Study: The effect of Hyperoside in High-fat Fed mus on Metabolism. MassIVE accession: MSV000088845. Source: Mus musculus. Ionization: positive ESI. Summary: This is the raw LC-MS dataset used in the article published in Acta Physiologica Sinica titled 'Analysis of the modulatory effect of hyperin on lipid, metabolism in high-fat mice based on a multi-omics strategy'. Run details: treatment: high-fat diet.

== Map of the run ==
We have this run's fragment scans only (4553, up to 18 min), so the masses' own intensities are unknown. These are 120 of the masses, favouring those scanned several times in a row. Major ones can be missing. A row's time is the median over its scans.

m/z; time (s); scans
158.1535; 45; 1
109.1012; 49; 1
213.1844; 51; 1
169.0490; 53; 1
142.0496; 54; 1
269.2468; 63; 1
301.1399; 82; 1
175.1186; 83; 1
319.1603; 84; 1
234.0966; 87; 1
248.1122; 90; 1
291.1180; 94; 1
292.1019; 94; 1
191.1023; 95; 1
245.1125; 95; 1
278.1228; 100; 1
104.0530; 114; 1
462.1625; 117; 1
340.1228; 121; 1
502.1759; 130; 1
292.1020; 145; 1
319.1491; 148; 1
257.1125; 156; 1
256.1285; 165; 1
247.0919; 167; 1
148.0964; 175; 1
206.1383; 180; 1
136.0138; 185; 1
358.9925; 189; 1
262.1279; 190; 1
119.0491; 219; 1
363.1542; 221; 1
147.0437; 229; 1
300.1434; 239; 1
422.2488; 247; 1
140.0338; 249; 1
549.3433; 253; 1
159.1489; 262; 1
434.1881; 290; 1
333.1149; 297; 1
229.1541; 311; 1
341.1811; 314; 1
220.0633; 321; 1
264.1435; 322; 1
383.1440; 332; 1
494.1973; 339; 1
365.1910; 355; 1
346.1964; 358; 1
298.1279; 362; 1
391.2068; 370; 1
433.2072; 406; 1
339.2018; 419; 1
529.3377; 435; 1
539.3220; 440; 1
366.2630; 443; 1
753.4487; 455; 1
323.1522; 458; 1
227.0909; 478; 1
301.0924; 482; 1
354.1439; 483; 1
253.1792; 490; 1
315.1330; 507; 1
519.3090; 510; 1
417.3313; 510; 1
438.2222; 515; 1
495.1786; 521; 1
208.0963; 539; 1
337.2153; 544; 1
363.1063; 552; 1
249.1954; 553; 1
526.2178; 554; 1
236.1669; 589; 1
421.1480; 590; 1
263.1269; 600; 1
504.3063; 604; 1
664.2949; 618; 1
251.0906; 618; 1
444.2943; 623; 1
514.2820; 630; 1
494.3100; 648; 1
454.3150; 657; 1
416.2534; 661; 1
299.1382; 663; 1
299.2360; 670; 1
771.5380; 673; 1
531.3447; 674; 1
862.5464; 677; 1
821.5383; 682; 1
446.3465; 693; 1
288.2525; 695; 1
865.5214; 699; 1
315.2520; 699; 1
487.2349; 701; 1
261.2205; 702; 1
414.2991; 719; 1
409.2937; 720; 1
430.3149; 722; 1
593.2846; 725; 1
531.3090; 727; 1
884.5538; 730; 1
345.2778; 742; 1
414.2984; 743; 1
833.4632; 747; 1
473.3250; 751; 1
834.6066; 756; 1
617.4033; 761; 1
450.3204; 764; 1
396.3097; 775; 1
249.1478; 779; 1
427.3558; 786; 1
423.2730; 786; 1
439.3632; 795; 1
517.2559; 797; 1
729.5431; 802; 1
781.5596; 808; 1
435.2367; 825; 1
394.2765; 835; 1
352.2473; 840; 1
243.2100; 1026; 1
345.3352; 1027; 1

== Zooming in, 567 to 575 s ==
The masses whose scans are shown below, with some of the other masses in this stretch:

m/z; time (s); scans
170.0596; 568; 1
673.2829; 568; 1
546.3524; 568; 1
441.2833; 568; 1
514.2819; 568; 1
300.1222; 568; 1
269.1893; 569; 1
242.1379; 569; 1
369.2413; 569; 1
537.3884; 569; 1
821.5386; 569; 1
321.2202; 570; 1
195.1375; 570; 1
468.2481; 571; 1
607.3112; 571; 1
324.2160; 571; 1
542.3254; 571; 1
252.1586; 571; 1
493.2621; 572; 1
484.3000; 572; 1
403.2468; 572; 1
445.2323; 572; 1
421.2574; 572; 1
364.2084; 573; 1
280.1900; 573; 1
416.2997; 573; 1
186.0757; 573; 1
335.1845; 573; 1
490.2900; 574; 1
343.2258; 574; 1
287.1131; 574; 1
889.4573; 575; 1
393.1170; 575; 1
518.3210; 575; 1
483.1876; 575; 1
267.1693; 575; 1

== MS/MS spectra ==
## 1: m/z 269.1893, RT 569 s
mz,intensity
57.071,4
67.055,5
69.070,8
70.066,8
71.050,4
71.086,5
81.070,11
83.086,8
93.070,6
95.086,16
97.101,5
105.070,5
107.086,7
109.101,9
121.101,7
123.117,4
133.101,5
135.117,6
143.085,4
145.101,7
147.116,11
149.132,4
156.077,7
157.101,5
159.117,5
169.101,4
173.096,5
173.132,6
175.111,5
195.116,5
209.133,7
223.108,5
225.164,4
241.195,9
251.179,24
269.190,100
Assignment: Neutral losses: H2O to 251.179, CO to 241.195. Fragments with one fitting formula: 173.132 C13H17+, 169.101 C13H13+, 159.117 C12H15+, 157.101 C12H13+, 149.132 C11H17+, 147.116 C11H15+, 145.101 C11H13+, 143.085 C11H11+, 135.117 C10H15+, 123.117 C9H15+, 121.101 C9H13+, 109.101 C8H13+, 107.086 C8H11+, 105.070 C8H9+, 97.101 C7H13+, 95.086 C7H11+, 93.070 C7H9+, 81.070 C6H9+, 71.050 C4H7O+. No formula scored well. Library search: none.

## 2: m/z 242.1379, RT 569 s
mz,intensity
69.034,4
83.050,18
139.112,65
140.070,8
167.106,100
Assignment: Composition C12H20NO4+; not identified further.
Peak assignments:
- 167.106 C10H15O2+
- 140.070 C7H10NO2+
- 139.112 C9H15O+
- 83.050 C5H7O+
- 69.034 C4H5O+

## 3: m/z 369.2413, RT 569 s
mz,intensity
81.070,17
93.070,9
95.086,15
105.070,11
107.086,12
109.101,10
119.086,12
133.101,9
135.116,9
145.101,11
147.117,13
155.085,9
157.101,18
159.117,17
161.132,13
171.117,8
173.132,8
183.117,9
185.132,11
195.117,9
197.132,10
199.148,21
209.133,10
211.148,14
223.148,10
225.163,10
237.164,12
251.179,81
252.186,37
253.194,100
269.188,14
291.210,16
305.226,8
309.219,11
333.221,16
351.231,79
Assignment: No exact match. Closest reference: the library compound, CC(C(O)CC(=O)O)C1CCC2C3C(O)CC4CC(O)CCC4(C)C3CCC12C ([M+H-2H2O]+ 373.2737), shifted by -4.0313 (-H4). That gives C24H33O3+. The scaffold is a hypothesis.
Peak assignments:
- 351.231 C24H31O2+
- 333.221 C24H29O+
- 291.210 C22H27+
- 253.194 C19H25+
- 252.186 C19H24+•
- 251.179 C19H23+
- 223.148 C17H19+
- 211.148 C16H19+
- 209.133 C16H17+
- 199.148 C15H19+
- 197.132 C15H17+
- 195.117 C15H15+
- 185.132 C14H17+
- 183.117 C14H15+
- 173.132 C13H17+
- 171.117 C13H15+
- 161.132 C12H17+
- 159.117 C12H15+
- 157.101 C12H13+
- 155.085 C12H11+
- 147.117 C11H15+
- 145.101 C11H13+
- 135.116 C10H15+
- 133.101 C10H13+
- 119.086 C9H11+
- 109.101 C8H13+
- 107.086 C8H11+
- 105.070 C8H9+
- 95.086 C7H11+

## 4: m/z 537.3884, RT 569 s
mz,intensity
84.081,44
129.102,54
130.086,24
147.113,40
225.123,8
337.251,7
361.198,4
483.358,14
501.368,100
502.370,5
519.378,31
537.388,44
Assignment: Likely formula C30H52N2O6 ([M+H]+, ion C30H53N2O6+). Likely class: Steroids and steroid derivatives.
Peak assignments:
- 537.388 precursor
- 519.378 C30H51N2O5+
- 501.368 C30H49N2O4+
- 483.358 C30H47N2O3+
- 225.123 C11H17N2O3+
- 147.113 C6H15N2O2+
- 130.086 C6H12NO2+
- 129.102 C6H13N2O+
- 84.081 C5H10N+

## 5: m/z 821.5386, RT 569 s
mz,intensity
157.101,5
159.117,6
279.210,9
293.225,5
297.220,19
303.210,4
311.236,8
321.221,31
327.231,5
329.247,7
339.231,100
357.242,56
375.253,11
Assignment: Composition C46H77O12+; not identified further.
Peak assignments:
- 375.253 C23H35O4+
- 357.242 C23H33O3+
- 339.231 C23H31O2+
- 329.247 C22H33O2+
- 327.231 C22H31O2+
- 321.221 C23H29O+
- 303.210 C23H27+
- 297.220 C21H29O+
- 293.225 C22H29+
- 279.210 C21H27+
- 159.117 C12H15+
- 157.101 C12H13+

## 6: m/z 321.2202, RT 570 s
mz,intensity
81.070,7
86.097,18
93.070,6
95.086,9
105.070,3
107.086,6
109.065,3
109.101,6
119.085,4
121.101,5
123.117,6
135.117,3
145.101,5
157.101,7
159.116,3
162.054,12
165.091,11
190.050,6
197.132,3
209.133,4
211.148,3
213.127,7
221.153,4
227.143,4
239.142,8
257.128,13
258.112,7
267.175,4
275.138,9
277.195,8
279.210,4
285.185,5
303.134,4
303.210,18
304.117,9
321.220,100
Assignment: Neutral losses: H2O to 303.210, C2H2O to 279.210. Fragments with one fitting formula: 157.101 C12H13+, 145.101 C11H13+, 135.117 C10H15+, 123.117 C9H15+, 121.101 C9H13+, 119.085 C9H11+, 109.101 C8H13+, 109.065 C7H9O+, 107.086 C8H11+, 105.070 C8H9+, 95.086 C7H11+, 93.070 C7H9+, 86.097 C5H12N+, 81.070 C6H9+. No formula scored well. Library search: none.

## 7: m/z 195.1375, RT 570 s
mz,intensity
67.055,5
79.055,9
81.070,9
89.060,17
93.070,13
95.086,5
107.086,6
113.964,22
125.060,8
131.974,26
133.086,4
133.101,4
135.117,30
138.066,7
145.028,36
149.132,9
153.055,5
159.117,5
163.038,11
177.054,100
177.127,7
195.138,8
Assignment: Composition C12H19O2+; not identified further. Much of the strong signal is not assigned to this ion.

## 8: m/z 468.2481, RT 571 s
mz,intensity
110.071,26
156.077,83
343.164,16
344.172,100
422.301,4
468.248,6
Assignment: Best ion formula, uncertain: C26H34N3O5+. The call may need more than this one scan.
Peak assignments:
- 468.248 precursor
- 344.172 C19H24N2O4+•
- 343.164 C19H23N2O4+
- 156.077 C6H10N3O2+
- 110.071 C5H8N3+

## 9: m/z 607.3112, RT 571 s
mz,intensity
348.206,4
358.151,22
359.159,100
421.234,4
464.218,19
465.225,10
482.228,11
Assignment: Likely formula C33H42N4O7 ([M+H]+, ion C33H43N4O7+).
Peak assignments:
- 482.228 C26H32N3O6+
- 465.225 C26H31N3O5+•
- 464.218 C26H30N3O5+
- 359.159 C19H23N2O5+
- 358.151 C19H22N2O5+•
- 348.206 C22H26N3O+

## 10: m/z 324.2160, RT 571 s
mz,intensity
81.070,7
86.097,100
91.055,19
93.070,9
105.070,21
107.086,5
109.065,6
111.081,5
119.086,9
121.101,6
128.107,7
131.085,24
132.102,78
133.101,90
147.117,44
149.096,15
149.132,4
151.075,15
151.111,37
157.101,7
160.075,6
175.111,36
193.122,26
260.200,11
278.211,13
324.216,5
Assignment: JA-L-Ile, CCC=CCC1C(=O)CCC1CC(=O)NC(C(=O)O)C(C)CC or a close isomer (C18H29NO4, [M+H]+).
Peak assignments:
- 324.216 precursor
- 278.211 C17H28NO2+
- 260.200 C17H26NO+
- 193.122 C12H17O2+
- 175.111 C12H15O+
- 160.075 C10H10NO+
- 157.101 C12H13+
- 151.111 C10H15O+
- 151.075 C9H11O2+
- 149.132 C11H17+
- 149.096 C10H13O+
- 147.117 C11H15+
- 133.101 C10H13+
- 132.102 C6H14NO2+
- 131.085 C10H11+
- 128.107 C7H14NO+
- 121.101 C9H13+
- 119.086 C9H11+
- 111.081 C7H11O+
- 109.065 C7H9O+
- 107.086 C8H11+
- 105.070 C8H9+
- 93.070 C7H9+
- 91.055 C7H7+
- 86.097 C5H12N+
- 81.070 C6H9+
Structure candidates for C18H29NO4 [M+H]+, most likely first:
- JA-L-Ile, CCC=CCC1C(=O)CCC1CC(=O)NC(C(=O)O)C(C)CC, p=0.46
- CCC=CCC1C(=O)CCC1CC(=O)NC(CC(C)C)C(=O)O, p=0.03
- not listed, p=0.51

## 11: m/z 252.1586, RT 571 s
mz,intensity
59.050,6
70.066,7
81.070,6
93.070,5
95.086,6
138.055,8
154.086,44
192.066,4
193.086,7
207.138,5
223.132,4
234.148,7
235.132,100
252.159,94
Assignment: Composition C14H22NO3+; not identified further.
Peak assignments:
- 252.159 precursor
- 235.132 C14H19O3+
- 234.148 C14H20NO2+
- 223.132 C13H19O3+
- 207.138 C13H19O2+
- 193.086 C11H13O3+
- 154.086 C8H12NO2+
- 138.055 C7H8NO2+
- 95.086 C7H11+
- 93.070 C7H9+
- 81.070 C6H9+
- 70.066 C4H8N+
- 59.050 C3H7O+

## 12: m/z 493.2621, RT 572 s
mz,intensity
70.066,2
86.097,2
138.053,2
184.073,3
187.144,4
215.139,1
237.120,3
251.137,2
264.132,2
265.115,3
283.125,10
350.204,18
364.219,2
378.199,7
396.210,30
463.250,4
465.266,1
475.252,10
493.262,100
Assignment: Likely formula C22H38N4O7 ([M+Na]+, ion C22H38N4NaO7+).
Peak assignments:
- 493.262 precursor
- 475.252 C22H36N4NaO6+
- 396.210 C17H31N3NaO6+
- 378.199 C17H29N3NaO5+
- 350.204 C16H29N3NaO4+
- 264.132 C11H19N3NaO3+
- 251.137 C11H20N2NaO3+
- 215.139 C10H19N2O3+
- 187.144 C9H19N2O2+
- 138.053 C5H9NNaO2+
- 86.097 C5H12N+
- 70.066 C4H8N+

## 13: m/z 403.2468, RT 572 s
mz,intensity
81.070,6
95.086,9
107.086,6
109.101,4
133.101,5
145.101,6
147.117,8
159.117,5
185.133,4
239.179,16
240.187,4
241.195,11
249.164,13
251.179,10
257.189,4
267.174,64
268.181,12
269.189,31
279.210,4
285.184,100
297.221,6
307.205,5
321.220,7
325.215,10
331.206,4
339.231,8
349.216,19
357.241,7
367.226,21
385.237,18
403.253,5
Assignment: Composition C24H35O5+; not identified further.
Peak assignments:
- 385.237 C24H33O4+
- 367.226 C24H31O3+
- 357.241 C23H33O3+
- 349.216 C24H29O2+
- 339.231 C23H31O2+
- 331.206 C24H27O+
- 325.215 C22H29O2+
- 307.205 C22H27O+
- 297.221 C21H29O+
- 285.184 C19H25O2+
- 279.210 C21H27+
- 269.189 C19H25O+
- 268.181 C19H24O+•
- 267.174 C19H23O+
- 257.189 C18H25O+
- 251.179 C19H23+
- 241.195 C18H25+
- 239.179 C18H23+
- 185.133 C14H17+
- 159.117 C12H15+
- 147.117 C11H15+
- 145.101 C11H13+
- 133.101 C10H13+
- 109.101 C8H13+
- 107.086 C8H11+
- 95.086 C7H11+
- 81.070 C6H9+

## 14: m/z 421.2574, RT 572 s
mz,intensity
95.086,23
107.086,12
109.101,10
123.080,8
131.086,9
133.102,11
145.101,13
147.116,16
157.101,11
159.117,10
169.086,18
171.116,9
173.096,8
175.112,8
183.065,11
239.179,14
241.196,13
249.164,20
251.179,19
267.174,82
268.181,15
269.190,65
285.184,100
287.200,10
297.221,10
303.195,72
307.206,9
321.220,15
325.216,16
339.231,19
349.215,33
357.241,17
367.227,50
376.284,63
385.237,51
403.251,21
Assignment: Composition C24H37O6+; not identified further.
Peak assignments:
- 385.237 C24H33O4+
- 367.227 C24H31O3+
- 349.215 C24H29O2+
- 339.231 C23H31O2+
- 325.216 C22H29O2+
- 321.220 C23H29O+
- 307.206 C22H27O+
- 303.195 C19H27O3+
- 297.221 C21H29O+
- 287.200 C19H27O2+
- 285.184 C19H25O2+
- 269.190 C19H25O+
- 239.179 C18H23+
- 183.065 C9H11O4+
- 175.112 C12H15O+
- 173.096 C12H13O+
- 171.116 C13H15+
- 169.086 C9H13O3+
- 159.117 C12H15+
- 157.101 C12H13+
- 147.116 C11H15+
- 145.101 C11H13+
- 133.102 C10H13+
- 131.086 C10H11+
- 123.080 C8H11O+
- 109.101 C8H13+
- 107.086 C8H11+
- 95.086 C7H11+

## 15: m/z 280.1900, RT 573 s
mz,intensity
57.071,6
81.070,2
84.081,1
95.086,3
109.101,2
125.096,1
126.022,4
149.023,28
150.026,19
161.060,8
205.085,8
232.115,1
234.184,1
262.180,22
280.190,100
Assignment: Composition C16H26NO3+; not identified further. Possibly formed in the source.
Peak assignments:
- 280.190 precursor
- 262.180 C16H24NO2+
- 149.023 C8H5O3+
- 125.096 C8H13O+
- 109.101 C8H13+
- 95.086 C7H11+
- 84.081 C5H10N+
- 81.070 C6H9+
- 57.071 C4H9+

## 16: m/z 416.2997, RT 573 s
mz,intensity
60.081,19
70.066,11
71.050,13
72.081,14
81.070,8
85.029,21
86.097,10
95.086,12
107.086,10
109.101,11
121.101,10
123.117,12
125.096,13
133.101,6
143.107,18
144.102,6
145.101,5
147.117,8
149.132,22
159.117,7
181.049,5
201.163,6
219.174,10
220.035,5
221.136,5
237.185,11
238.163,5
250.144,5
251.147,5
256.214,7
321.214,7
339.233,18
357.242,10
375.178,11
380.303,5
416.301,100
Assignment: CAR 15:1;O2, C22H41NO6, [M+H]+; acylcarnitine by its class-specific fragments.
Peak assignments:
- 416.301 precursor
- 237.185 C15H25O2+
- 219.174 C15H23O+
- 201.163 C15H21+
- 181.049 C9H9O4+
- 159.117 C12H15+
- 149.132 C11H17+
- 147.117 C11H15+
- 145.101 C11H13+
- 144.102 C7H14NO2+
- 143.107 C8H15O2+
- 133.101 C10H13+
- 125.096 C8H13O+
- 123.117 C9H15+
- 121.101 C9H13+
- 109.101 C8H13+
- 107.086 C8H11+
- 95.086 C7H11+
- 86.097 C5H12N+
- 85.029 C4H5O2+
- 81.070 C6H9+
- 72.081 C4H10N+
- 71.050 C4H7O+
- 70.066 C4H8N+
- 60.081 C3H10N+

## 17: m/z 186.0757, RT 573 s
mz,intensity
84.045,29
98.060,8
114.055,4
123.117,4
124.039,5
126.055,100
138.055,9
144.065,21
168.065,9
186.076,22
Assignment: Composition C8H12NO4+; not identified further.
Peak assignments:
- 186.076 precursor
- 168.065 C8H10NO3+
- 144.065 C6H10NO3+
- 138.055 C7H8NO2+
- 126.055 C6H8NO2+
- 124.039 C6H6NO2+
- 114.055 C5H8NO2+
- 98.060 C5H8NO+
- 84.045 C4H6NO+

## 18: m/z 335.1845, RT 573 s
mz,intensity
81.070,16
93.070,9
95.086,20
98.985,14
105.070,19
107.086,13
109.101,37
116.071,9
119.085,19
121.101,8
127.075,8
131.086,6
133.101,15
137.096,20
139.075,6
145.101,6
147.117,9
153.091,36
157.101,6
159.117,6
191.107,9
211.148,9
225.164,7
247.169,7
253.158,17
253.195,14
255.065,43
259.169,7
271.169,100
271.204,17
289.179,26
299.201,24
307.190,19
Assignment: Composition C19H27O5+; not identified further.
Peak assignments:
- 307.190 C18H27O4+
- 289.179 C18H25O3+
- 271.169 C18H23O2+
- 259.169 C17H23O2+
- 253.158 C18H21O+
- 247.169 C16H23O2+
- 225.164 C17H21+
- 211.148 C16H19+
- 191.107 C12H15O2+
- 159.117 C12H15+
- 157.101 C12H13+
- 153.091 C9H13O2+
- 147.117 C11H15+
- 145.101 C11H13+
- 139.075 C8H11O2+
- 137.096 C9H13O+
- 133.101 C10H13+
- 131.086 C10H11+
- 127.075 C7H11O2+
- 121.101 C9H13+
- 119.085 C9H11+
- 109.101 C8H13+
- 107.086 C8H11+
- 105.070 C8H9+
- 95.086 C7H11+
- 93.070 C7H9+
- 81.070 C6H9+

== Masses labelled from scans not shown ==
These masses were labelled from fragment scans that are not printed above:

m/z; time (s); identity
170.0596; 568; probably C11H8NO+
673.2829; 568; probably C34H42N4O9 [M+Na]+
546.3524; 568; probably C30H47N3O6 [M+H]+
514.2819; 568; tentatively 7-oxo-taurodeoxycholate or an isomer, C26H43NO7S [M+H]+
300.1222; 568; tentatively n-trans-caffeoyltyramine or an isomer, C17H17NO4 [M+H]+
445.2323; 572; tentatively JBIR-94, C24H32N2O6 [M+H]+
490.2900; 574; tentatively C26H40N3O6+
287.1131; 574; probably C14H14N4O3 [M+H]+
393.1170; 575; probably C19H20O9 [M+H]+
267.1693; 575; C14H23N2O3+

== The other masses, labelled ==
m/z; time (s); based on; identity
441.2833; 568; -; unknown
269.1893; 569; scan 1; unknown
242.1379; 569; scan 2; C12H20NO4+
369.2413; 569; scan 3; C24H33O3+
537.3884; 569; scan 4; probably C30H52N2O6 [M+H]+
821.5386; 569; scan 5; C46H77O12+
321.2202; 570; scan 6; unknown
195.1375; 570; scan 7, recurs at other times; probably C12H19O2+ (the spectrum may be mixed) (perhaps background, or a peak's tail)
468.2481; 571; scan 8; tentatively C26H34N3O5+
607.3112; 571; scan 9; probably C33H42N4O7 [M+H]+
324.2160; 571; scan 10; JA-L-Ile or an isomer, C18H29NO4 [M+H]+
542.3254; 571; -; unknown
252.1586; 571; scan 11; C14H22NO3+
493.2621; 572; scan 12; probably C22H38N4O7 [M+Na]+
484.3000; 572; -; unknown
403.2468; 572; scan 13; C24H35O5+
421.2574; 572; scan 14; C24H37O6+
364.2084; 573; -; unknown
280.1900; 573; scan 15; C16H26NO3+
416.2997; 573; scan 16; CAR 15:1;O2, C22H41NO6 [M+H]+
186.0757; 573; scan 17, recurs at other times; C8H12NO4+ (perhaps background, or a peak's tail)
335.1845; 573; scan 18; C19H27O5+
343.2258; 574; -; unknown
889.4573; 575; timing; probably [2M+H]+ of the molecule that gives 445.2323 (tentatively JBIR-94)
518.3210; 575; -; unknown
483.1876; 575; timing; probably [M+K]+ of the molecule that gives 445.2323 (tentatively JBIR-94)

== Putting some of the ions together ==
- At 572 s, 3 masses probably come from one molecule, tentatively JBIR-94 (C24H32N2O6): 445.2323 [M+H]+, 483.1876 [M+K]+ and 889.4573 [2M+H]+.